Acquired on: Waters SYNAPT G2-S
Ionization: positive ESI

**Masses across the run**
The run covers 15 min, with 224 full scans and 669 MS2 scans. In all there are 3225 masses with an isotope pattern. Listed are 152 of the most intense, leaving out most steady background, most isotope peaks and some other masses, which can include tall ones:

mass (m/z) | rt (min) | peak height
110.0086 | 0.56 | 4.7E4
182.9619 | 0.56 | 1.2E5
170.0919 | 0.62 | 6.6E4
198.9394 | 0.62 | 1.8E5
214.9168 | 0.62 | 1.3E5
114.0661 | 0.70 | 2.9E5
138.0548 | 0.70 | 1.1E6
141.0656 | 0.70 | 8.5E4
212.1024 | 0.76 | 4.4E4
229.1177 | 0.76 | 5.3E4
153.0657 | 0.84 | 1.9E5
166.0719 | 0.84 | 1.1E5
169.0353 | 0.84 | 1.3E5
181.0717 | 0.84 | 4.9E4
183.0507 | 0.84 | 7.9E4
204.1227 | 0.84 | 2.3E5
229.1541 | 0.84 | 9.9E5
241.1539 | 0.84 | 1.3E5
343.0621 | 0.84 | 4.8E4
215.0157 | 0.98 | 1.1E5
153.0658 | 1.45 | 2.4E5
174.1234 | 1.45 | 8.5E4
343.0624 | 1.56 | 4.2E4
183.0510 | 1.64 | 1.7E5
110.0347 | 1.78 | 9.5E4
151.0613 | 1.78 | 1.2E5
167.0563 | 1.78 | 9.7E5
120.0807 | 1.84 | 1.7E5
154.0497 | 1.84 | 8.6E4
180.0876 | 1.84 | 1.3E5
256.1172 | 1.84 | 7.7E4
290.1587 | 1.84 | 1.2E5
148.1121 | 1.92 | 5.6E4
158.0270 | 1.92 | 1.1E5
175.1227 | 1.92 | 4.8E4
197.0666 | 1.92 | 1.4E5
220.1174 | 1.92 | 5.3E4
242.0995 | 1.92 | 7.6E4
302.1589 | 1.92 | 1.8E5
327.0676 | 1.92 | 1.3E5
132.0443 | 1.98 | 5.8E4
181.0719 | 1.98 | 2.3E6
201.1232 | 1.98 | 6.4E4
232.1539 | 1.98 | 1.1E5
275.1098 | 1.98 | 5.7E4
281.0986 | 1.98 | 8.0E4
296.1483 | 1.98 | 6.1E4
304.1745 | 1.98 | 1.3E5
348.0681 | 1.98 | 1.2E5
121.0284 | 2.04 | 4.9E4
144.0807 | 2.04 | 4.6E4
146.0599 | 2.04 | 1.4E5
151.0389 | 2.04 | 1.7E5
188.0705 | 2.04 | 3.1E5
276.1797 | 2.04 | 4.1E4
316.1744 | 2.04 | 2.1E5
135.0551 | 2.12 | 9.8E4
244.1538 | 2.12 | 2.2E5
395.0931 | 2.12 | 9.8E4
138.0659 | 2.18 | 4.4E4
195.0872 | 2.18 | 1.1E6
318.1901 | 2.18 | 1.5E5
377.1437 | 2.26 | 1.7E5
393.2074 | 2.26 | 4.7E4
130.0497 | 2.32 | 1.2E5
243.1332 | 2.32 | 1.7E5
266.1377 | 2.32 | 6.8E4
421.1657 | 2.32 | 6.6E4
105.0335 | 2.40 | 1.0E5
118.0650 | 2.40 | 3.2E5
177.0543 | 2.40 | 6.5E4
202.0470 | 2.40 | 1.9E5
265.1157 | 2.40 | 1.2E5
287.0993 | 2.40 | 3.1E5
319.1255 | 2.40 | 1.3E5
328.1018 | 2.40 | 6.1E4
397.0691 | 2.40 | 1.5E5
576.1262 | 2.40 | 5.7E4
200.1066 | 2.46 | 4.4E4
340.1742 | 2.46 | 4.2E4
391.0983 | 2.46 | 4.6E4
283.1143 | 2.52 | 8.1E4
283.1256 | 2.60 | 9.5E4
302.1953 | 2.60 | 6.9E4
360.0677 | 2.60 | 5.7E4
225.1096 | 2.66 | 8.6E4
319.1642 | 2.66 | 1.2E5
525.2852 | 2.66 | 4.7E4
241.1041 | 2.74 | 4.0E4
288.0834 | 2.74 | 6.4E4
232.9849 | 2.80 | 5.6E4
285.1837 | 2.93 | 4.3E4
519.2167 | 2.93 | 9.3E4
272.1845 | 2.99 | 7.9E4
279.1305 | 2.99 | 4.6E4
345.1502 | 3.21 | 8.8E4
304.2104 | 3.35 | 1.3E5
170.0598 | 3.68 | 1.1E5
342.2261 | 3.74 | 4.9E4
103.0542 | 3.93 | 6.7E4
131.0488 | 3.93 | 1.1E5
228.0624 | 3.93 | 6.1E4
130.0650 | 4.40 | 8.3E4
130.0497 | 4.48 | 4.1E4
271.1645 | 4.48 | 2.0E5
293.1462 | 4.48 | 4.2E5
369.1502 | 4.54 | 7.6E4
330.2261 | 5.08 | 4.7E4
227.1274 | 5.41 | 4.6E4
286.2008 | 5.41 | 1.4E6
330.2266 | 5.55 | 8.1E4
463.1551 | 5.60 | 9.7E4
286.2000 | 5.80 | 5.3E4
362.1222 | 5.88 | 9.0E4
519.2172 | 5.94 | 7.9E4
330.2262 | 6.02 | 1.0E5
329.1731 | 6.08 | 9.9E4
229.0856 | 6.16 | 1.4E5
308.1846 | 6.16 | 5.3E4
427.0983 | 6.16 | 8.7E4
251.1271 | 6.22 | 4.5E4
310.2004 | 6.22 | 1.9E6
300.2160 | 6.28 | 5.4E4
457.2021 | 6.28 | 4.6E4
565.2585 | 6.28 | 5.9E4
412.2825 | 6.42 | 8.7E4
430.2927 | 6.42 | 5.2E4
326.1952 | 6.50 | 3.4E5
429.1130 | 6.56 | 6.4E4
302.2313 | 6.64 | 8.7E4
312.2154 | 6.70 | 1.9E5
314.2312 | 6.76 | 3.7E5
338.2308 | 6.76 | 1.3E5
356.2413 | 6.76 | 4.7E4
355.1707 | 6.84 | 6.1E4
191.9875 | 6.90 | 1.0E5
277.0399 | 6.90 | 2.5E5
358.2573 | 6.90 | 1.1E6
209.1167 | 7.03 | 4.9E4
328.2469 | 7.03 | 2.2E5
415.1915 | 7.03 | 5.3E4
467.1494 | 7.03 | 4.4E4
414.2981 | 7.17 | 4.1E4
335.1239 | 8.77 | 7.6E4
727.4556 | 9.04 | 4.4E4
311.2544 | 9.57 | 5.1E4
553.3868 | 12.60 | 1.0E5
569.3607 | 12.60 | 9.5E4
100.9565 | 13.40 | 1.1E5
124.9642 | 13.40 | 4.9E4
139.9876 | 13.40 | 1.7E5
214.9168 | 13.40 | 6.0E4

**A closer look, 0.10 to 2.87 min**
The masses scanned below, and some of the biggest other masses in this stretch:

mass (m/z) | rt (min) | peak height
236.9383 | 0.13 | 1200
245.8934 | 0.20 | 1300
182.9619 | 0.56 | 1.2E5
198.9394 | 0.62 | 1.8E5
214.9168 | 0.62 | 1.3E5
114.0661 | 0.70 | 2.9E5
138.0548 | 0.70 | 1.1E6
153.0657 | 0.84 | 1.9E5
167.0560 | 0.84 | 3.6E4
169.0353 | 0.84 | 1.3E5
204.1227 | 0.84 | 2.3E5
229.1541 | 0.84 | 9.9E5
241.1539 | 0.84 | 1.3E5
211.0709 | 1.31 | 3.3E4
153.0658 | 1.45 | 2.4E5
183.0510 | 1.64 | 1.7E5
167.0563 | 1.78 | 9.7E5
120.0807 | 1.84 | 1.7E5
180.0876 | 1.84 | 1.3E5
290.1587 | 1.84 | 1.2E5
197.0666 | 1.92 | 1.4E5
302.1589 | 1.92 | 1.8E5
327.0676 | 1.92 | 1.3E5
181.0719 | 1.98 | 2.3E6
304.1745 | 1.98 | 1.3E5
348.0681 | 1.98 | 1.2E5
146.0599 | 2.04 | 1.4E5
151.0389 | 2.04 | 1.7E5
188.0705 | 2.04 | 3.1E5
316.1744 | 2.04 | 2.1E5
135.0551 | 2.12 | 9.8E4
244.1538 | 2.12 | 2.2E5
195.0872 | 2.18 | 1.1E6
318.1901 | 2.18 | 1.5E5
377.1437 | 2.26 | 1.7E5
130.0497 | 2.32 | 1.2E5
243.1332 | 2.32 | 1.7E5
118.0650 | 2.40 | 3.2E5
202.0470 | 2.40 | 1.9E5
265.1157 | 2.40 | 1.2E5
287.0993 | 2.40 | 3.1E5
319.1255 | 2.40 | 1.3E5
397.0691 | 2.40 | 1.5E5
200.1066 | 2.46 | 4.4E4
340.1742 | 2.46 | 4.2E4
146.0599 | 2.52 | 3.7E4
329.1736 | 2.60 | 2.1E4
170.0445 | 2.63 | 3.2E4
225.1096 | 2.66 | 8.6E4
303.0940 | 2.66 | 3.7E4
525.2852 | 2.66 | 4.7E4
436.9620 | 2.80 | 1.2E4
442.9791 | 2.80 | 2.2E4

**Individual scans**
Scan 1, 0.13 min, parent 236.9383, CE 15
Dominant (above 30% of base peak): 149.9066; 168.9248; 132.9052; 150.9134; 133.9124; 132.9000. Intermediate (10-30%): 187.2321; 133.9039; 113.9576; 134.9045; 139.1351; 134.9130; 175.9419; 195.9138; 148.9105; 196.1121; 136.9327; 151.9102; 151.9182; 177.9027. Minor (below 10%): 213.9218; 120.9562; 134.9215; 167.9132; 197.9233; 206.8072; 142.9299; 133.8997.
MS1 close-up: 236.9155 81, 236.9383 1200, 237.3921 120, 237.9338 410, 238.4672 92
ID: Likely inorganic or metal-containing ion. A better scan would help confirm this.

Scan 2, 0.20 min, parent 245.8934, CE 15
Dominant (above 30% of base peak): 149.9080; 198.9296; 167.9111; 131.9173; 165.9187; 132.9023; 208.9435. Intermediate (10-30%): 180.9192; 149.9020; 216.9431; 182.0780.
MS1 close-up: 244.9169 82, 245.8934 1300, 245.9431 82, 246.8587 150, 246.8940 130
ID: Likely inorganic or metal-containing ion. A better scan would help confirm this.

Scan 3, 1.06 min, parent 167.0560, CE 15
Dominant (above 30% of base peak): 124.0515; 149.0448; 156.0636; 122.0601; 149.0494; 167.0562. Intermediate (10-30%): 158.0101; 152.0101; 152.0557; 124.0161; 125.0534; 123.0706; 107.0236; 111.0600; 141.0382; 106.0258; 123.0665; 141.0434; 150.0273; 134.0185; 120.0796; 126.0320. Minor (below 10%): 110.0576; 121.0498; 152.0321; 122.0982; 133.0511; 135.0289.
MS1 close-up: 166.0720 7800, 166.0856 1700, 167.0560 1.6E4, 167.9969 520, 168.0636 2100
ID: C6H7N4O2+; most likely C6H6N4O2 as [M+H]+. No structure assigned.

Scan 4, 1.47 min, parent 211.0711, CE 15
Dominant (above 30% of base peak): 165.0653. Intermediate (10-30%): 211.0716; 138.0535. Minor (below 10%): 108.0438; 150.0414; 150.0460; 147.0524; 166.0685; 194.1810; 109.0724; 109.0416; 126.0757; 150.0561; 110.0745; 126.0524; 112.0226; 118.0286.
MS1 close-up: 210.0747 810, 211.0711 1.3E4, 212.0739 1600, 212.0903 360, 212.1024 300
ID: [M+H]+ of C9H10N2O4; best candidate, uncertain: 2-[(1-methyl-6-oxopyridine-3-carbonyl)amino]acetic acid, Cn1cc(C(=O)NCC(=O)O)ccc1=O. Likely class: Carboxylic acids and derivatives. A better scan would help confirm this.
Possible structures for C9H10N2O4 [M+H]+ (probability):
  2-[(1-methyl-6-oxopyridine-3-carbonyl)amino]acetic acid, Cn1cc(C(=O)NCC(=O)O)ccc1=O (58%)
  not listed (42%)
Annotated peaks:
  108.0438: C6H6NO+
  150.0561: C8H8NO2+
  165.0653: C8H9N2O2+
  211.0716: C9H11N2O4+ precursor

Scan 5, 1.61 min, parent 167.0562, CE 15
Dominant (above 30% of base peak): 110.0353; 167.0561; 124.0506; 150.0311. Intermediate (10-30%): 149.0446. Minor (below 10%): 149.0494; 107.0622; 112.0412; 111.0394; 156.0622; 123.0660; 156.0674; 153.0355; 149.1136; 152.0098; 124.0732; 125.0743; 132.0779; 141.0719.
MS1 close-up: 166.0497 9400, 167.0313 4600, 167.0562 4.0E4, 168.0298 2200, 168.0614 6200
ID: C6H7N4O2+; most likely C6H6N4O2 as [M+H]+. No structure assigned. A better scan would help confirm this.
Annotated peaks:
  110.0353: C4H4N3O+
  123.0660: C5H7N4+
  124.0506: C5H6N3O+
  149.0446: C6H5N4O+
  150.0311: C6H4N3O2+
  167.0561: C6H7N4O2+ precursor

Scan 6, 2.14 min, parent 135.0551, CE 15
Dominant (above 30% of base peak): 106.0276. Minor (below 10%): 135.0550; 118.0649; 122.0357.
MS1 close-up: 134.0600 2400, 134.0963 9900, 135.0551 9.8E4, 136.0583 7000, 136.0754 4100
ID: The ion is C7H7N2O+.
Annotated peaks:
  106.0276: C6H4NO+
  135.0550: C7H7N2O+ precursor

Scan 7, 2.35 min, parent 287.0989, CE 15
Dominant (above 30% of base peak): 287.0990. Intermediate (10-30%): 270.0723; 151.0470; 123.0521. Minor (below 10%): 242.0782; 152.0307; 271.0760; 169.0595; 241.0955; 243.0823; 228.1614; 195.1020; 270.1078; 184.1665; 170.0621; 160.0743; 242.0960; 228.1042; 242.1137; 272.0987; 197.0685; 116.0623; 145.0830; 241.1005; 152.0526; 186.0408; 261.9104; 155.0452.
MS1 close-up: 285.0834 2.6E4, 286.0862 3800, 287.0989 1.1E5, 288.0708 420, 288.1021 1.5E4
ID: Best structure, with high confidence: Phenylacetylglutamine, NC(=O)CCC(NC(=O)Cc1ccccc1)C(=O)O (C13H16N2O4, [M+Na]+). Likely class: Carboxylic acids and derivatives.
Possible structures for C13H16N2O4 [M+Na]+ (probability):
  Phenylacetylglutamine, NC(=O)CCC(NC(=O)Cc1ccccc1)C(=O)O (90%)
  not listed (10%)
Annotated peaks:
  123.0521: C4H8N2NaO+
  151.0470: C5H8N2NaO2+
  152.0307: C5H7NNaO3+
  160.0743: C8H11NNaO+
  195.1020: C11H15O3+
  241.0955: C12H14N2NaO2+
  242.0782: C12H13NNaO3+
  270.0723: C13H13NNaO4+
  287.0990: C13H16N2NaO4+ precursor

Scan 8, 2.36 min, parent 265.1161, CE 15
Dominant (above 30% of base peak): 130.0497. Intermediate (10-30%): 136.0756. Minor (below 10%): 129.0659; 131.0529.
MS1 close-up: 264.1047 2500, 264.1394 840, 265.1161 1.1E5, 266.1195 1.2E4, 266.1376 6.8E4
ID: Appears at about the same time as scan 7, and the two masses fit one molecule, C13H16N2O4, as [M+Na]+ there and [M+H]+ here. Best structure, with high confidence: Phenylacetylglutamine, NC(=O)CCC(NC(=O)Cc1ccccc1)C(=O)O (C13H16N2O4, [M+H]+). Likely class: Carboxylic acids and derivatives.
Possible structures for C13H16N2O4 [M+H]+ (probability):
  Phenylacetylglutamine, NC(=O)CCC(NC(=O)Cc1ccccc1)C(=O)O (93%)
  not listed (7%)
Annotated peaks:
  129.0659: C5H9N2O2+
  130.0497: C5H8NO3+ (*C(CCC(N)=O)C(=O)O)
  136.0756: C8H10NO+ (*NC(=O)Cc1ccccc1)

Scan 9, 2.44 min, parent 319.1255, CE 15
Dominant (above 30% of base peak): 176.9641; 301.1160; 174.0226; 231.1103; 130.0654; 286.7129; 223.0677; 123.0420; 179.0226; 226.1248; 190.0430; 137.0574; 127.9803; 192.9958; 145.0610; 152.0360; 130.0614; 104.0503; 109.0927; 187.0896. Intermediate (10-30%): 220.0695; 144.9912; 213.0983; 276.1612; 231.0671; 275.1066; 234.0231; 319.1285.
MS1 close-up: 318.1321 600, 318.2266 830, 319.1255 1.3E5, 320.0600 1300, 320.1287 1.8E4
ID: The ion is C14H20N2NaO5+. A better scan would help confirm this.

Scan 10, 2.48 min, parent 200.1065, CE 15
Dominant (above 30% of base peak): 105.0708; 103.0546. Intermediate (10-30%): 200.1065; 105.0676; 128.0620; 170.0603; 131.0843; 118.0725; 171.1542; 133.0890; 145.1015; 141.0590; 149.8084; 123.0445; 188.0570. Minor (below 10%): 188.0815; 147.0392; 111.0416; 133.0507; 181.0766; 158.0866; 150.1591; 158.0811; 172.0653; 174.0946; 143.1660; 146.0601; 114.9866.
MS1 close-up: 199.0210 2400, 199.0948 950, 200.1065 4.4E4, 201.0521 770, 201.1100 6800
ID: Ion formula probably C13H14NO+.
Annotated peaks:
  103.0546: C8H7+
  105.0708: C8H9+
  131.0843: C10H11+
  145.1015: C11H13+
  146.0601: C9H8NO+
  170.0603: C11H8NO+
  200.1065: C13H14NO+ precursor

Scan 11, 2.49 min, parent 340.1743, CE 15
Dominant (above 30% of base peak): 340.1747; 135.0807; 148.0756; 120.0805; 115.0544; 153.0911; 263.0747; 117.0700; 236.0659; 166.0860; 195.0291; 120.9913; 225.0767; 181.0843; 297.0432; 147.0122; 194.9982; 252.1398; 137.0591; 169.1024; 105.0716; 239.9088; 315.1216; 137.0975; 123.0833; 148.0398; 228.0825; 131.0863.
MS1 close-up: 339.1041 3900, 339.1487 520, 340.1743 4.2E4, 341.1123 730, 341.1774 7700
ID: Ion formula probably C17H26NO6+. A better scan would help confirm this.

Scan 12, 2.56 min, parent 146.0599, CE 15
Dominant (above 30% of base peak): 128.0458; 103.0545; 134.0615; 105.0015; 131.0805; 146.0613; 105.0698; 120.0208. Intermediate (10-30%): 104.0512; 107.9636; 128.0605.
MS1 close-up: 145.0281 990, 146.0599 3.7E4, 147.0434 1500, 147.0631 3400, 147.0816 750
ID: Ion formula probably C9H8NO+.

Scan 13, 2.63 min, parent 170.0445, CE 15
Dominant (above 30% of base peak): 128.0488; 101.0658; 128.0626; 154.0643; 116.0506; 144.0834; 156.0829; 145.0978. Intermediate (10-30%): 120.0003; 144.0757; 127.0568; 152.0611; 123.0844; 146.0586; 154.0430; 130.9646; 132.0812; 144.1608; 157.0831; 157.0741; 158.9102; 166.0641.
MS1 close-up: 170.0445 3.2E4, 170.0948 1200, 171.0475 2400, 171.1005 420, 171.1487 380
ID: Ion formula probably C7H8NO4+. A better scan would help confirm this. Much of the strong signal is not assigned to this ion.

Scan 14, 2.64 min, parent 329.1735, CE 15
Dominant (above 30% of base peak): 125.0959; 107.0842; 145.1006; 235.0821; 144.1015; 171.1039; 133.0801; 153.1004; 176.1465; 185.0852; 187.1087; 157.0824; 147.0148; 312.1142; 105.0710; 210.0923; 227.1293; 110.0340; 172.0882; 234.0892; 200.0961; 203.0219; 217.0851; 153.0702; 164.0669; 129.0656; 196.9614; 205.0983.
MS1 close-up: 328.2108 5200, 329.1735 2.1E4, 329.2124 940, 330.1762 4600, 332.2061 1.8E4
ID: Ion formula probably C20H25O4+. Much of the strong signal is not assigned to this ion.

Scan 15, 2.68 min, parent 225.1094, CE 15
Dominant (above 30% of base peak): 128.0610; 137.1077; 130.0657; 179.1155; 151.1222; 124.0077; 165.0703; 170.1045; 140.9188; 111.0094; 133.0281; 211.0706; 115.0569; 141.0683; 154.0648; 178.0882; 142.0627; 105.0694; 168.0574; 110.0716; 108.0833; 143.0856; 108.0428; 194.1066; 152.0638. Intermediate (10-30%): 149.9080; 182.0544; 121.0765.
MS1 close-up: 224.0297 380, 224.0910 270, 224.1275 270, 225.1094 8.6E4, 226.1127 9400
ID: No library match. No confident formula.

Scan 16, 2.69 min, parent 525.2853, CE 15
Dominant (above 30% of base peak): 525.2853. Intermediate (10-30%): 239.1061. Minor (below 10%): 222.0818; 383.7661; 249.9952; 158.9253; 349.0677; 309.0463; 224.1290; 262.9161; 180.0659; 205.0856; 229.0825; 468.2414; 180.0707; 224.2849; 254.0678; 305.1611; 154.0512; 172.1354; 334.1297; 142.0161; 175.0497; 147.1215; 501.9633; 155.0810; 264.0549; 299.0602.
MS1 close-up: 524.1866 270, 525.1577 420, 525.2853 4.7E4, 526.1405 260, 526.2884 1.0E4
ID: Ion formula probably C22H46NaO12+. This ion alone may not settle the call.

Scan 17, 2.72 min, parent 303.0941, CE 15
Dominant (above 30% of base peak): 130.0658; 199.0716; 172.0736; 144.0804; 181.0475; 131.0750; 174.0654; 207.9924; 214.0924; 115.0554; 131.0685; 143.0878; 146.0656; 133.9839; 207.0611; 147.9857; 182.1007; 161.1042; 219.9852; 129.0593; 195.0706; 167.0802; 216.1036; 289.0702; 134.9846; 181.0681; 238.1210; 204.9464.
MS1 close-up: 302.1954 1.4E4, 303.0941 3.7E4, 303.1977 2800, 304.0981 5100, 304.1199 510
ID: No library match. No confident formula. Fragments with one fitting formula: 130.0658 C9H8N+, 115.0554 C9H7+. Often a marker: 130.0658 (indole methylene); isomers are possible.

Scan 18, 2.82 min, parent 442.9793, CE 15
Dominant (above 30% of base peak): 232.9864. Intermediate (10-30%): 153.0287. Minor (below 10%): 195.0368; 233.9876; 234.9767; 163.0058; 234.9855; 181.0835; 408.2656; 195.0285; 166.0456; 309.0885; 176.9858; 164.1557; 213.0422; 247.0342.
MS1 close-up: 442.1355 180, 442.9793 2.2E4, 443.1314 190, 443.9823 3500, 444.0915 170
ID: Likely inorganic or metal-containing ion.

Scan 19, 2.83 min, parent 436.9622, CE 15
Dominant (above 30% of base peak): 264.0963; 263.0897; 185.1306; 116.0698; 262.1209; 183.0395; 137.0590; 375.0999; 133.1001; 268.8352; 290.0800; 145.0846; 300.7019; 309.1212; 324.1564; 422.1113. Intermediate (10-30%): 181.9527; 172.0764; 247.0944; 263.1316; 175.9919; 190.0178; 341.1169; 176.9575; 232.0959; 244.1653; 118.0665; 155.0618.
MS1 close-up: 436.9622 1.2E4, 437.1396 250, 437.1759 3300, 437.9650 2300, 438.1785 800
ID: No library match. No confident formula. Fragments with one fitting formula: 116.0698 C5H10NO2+.

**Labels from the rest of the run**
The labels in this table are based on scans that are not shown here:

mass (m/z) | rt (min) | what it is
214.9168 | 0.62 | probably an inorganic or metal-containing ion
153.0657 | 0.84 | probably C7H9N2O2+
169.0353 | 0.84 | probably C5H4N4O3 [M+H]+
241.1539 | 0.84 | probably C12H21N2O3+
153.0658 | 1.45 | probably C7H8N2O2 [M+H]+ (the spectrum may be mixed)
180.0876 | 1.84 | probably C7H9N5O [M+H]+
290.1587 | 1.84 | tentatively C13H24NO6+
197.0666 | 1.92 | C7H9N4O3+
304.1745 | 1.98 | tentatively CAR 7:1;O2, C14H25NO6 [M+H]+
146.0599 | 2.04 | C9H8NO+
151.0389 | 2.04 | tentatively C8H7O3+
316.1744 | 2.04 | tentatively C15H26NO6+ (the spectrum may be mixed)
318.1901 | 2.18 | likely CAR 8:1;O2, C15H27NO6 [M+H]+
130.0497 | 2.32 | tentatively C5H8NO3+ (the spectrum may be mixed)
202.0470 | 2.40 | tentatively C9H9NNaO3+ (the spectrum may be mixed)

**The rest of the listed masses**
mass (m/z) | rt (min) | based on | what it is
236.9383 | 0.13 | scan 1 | probably an inorganic or metal-containing ion
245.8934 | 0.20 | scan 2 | probably an inorganic or metal-containing ion
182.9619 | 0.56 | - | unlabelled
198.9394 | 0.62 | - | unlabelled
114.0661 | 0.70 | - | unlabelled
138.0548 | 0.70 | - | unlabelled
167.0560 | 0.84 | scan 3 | probably C6H6N4O2 [M+H]+
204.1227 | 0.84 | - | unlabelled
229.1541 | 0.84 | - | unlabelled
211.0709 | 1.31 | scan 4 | tentatively 2-[(1-methyl-6-oxopyridine-3-carbonyl)amino]acetic acid, C9H10N2O4 [M+H]+
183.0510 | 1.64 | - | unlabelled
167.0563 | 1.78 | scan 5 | probably C6H6N4O2 [M+H]+
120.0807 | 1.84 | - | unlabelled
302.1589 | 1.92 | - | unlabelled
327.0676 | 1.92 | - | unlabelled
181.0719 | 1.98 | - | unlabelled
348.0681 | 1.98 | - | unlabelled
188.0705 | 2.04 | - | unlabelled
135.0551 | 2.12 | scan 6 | C7H7N2O+
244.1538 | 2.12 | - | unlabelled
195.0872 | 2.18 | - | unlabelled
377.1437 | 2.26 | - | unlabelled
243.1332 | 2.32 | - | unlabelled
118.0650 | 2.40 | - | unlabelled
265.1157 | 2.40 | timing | probably [M+H]+ of the molecule that gives 287.0993 (Phenylacetylglutamine)
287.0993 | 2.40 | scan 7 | Phenylacetylglutamine, C13H16N2O4 [M+Na]+
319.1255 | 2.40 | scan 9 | probably C14H20N2NaO5+
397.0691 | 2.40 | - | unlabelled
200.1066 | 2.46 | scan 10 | tentatively C13H14NO+
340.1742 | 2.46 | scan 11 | tentatively C17H26NO6+
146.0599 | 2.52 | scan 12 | tentatively C9H8NO+
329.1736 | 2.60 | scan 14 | tentatively C20H25O4+ (the spectrum may be mixed)
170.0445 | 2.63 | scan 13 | tentatively C7H8NO4+ (the spectrum may be mixed)
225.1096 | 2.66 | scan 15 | unlabelled
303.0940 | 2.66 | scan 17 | unlabelled
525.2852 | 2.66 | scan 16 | tentatively C22H46NaO12+
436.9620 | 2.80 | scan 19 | unlabelled
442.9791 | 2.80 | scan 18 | probably an inorganic or metal-containing ion

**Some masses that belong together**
- At 2.40 min, 2 masses probably come from one molecule, Phenylacetylglutamine (C13H16N2O4): 287.0993 [M+Na]+ and 265.1157 [M+H]+.